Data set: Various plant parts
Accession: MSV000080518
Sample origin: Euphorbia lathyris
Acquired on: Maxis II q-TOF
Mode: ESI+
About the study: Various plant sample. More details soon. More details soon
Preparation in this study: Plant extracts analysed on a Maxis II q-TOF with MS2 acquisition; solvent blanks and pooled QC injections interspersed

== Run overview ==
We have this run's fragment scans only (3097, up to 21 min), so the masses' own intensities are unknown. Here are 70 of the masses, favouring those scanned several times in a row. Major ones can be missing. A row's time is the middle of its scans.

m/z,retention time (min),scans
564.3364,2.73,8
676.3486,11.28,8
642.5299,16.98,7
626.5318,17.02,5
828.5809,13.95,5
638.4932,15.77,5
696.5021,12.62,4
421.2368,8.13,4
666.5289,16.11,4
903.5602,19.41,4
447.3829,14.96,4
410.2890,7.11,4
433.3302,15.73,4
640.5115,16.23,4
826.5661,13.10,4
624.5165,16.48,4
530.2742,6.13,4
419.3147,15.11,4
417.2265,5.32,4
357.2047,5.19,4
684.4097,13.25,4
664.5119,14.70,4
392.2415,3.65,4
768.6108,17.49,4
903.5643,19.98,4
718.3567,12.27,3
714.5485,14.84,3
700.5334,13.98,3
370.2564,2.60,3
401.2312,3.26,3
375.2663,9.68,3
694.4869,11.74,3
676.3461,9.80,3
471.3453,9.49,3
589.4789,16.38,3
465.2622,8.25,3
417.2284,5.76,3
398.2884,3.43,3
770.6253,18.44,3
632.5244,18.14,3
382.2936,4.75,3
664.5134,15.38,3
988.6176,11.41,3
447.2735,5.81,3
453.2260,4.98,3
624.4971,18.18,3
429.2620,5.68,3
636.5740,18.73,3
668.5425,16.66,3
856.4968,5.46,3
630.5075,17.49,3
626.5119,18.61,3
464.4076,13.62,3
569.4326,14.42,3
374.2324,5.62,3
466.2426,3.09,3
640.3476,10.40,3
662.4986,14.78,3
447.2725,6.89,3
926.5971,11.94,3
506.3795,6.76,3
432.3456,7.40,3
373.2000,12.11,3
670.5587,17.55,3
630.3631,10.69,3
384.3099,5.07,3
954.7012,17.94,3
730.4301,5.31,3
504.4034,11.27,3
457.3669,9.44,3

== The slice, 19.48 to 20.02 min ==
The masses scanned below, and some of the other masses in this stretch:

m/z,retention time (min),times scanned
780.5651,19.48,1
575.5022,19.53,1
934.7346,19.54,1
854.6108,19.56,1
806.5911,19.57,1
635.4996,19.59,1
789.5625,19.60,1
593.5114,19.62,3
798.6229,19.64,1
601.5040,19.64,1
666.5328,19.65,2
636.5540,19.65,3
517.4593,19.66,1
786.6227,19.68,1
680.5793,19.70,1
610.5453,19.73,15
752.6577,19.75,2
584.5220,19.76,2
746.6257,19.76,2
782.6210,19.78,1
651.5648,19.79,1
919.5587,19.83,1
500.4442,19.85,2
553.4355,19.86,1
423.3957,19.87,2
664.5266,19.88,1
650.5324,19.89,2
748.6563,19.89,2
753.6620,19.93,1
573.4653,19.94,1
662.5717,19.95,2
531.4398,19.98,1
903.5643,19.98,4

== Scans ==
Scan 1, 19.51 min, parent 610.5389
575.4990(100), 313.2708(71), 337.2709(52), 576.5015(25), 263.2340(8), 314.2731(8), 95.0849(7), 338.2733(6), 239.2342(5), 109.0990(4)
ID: Fragments: 575.4990 C37H67O4+, 337.2709 C21H37O3+, 313.2708 C19H37O3+. Lipid: DG 16:0_18:2 (C37H68O5, [M+NH4]+).

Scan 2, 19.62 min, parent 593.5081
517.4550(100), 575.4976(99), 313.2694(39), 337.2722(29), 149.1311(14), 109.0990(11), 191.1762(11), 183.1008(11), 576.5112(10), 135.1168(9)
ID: Losses from the precursor: H2O to 575.4976. Ion formula probably C37H69O5+. This scan alone may not settle the call. Some main peaks are unassigned, so the spectrum may be mixed.

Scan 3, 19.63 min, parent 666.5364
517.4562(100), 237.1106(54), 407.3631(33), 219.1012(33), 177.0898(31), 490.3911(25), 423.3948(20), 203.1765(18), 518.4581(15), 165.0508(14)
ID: No confident formula. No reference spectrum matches.

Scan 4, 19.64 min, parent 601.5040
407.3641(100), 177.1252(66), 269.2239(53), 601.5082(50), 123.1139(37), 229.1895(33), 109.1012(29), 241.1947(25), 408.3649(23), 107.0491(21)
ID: Fragments with one fitting formula: 109.1012 C8H13+, 107.0491 C7H7O+. No confident formula. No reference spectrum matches.

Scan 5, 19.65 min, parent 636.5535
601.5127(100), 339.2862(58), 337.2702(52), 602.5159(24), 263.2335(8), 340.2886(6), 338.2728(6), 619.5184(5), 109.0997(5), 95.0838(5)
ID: Assigned product ions: 601.5127 C39H69O4+, 339.2862 C21H39O3+, 337.2702 C21H37O3+. The fragments point to diacylglycerol: DG 18:1_18:2, C39H70O5, [M+NH4]+.

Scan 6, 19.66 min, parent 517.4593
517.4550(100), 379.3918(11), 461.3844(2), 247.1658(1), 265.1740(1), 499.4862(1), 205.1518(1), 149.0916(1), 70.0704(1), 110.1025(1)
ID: Ion formula probably C34H61O3+. Estimated probability 0.72.

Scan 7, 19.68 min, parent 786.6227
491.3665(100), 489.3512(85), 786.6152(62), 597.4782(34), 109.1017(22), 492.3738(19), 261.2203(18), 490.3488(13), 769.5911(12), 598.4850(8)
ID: No confident formula. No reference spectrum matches.

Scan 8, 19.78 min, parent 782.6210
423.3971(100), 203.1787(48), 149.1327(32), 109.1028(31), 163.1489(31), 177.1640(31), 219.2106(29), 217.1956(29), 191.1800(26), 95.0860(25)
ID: Fragment formulas: 423.3971 C31H51+, 219.2106 C16H27+, 203.1787 C15H23+, 95.0860 C7H11+. Ion formula C49H84NO6+; adduct and structure open. Estimated probability 0.97.

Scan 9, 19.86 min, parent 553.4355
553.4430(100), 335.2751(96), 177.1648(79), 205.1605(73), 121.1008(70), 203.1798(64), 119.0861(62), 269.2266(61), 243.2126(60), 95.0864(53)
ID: No confident formula. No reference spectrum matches.

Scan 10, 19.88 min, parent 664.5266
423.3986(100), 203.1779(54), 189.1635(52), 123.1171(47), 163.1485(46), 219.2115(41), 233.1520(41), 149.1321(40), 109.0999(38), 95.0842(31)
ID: Fragments: 423.3986 C31H51+, 203.1779 C15H23+. Ion formula probably C43H70NO4+. Estimated probability 0.54.

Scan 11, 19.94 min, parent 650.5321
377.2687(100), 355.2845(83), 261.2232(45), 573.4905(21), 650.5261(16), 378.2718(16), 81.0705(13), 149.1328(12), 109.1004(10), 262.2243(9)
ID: Ion formula C39H72NO6+; adduct and structure open. Estimated probability 1.00.

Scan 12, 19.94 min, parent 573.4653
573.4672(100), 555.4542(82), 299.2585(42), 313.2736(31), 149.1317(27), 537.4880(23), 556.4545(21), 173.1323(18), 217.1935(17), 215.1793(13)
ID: Losses from the precursor: H2O to 555.4542. Peaks explained: 555.4542 C40H59O+, 217.1935 C16H25+, 215.1793 C16H23+, 173.1323 C13H17+. Ion formula probably C40H61O2+.

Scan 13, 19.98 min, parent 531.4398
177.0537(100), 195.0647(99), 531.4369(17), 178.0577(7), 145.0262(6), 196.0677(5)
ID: Fragments: 195.0647 C10H11O4+, 177.0537 C10H9O3+. Ion formula C34H59O4+; adduct and structure open. Estimated probability 0.99.

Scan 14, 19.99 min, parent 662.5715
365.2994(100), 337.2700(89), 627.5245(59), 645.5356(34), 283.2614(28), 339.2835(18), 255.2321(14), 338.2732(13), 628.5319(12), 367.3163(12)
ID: Ion formula probably C41H76NO5+. This scan alone may not settle the call.

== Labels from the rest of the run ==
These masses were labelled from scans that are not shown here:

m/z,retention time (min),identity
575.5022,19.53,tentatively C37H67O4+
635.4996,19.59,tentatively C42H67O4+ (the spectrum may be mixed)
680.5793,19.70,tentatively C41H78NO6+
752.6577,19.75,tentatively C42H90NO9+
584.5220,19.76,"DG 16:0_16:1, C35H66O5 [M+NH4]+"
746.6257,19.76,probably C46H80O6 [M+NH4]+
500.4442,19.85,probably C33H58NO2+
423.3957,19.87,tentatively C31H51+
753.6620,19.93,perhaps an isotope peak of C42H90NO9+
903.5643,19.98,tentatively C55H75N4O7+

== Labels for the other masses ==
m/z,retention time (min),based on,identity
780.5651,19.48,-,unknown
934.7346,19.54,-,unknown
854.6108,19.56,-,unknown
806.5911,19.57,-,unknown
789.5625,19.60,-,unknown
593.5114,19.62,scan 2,tentatively C37H69O5+ (the spectrum may be mixed)
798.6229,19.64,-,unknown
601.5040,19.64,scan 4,unknown
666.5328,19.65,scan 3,unknown
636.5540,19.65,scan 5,"DG 18:1_18:2, C39H70O5 [M+NH4]+"
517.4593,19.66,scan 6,tentatively C34H61O3+
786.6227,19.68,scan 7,unknown
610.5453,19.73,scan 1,"DG 16:0_18:2, C37H68O5 [M+NH4]+"
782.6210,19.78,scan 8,C49H84NO6+
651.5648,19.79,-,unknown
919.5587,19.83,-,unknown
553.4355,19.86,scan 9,unknown
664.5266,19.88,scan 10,tentatively C43H70NO4+
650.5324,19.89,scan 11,C39H72NO6+
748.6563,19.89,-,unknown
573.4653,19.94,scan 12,tentatively C40H61O2+
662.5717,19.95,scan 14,tentatively C41H76NO5+
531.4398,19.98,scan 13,C34H59O4+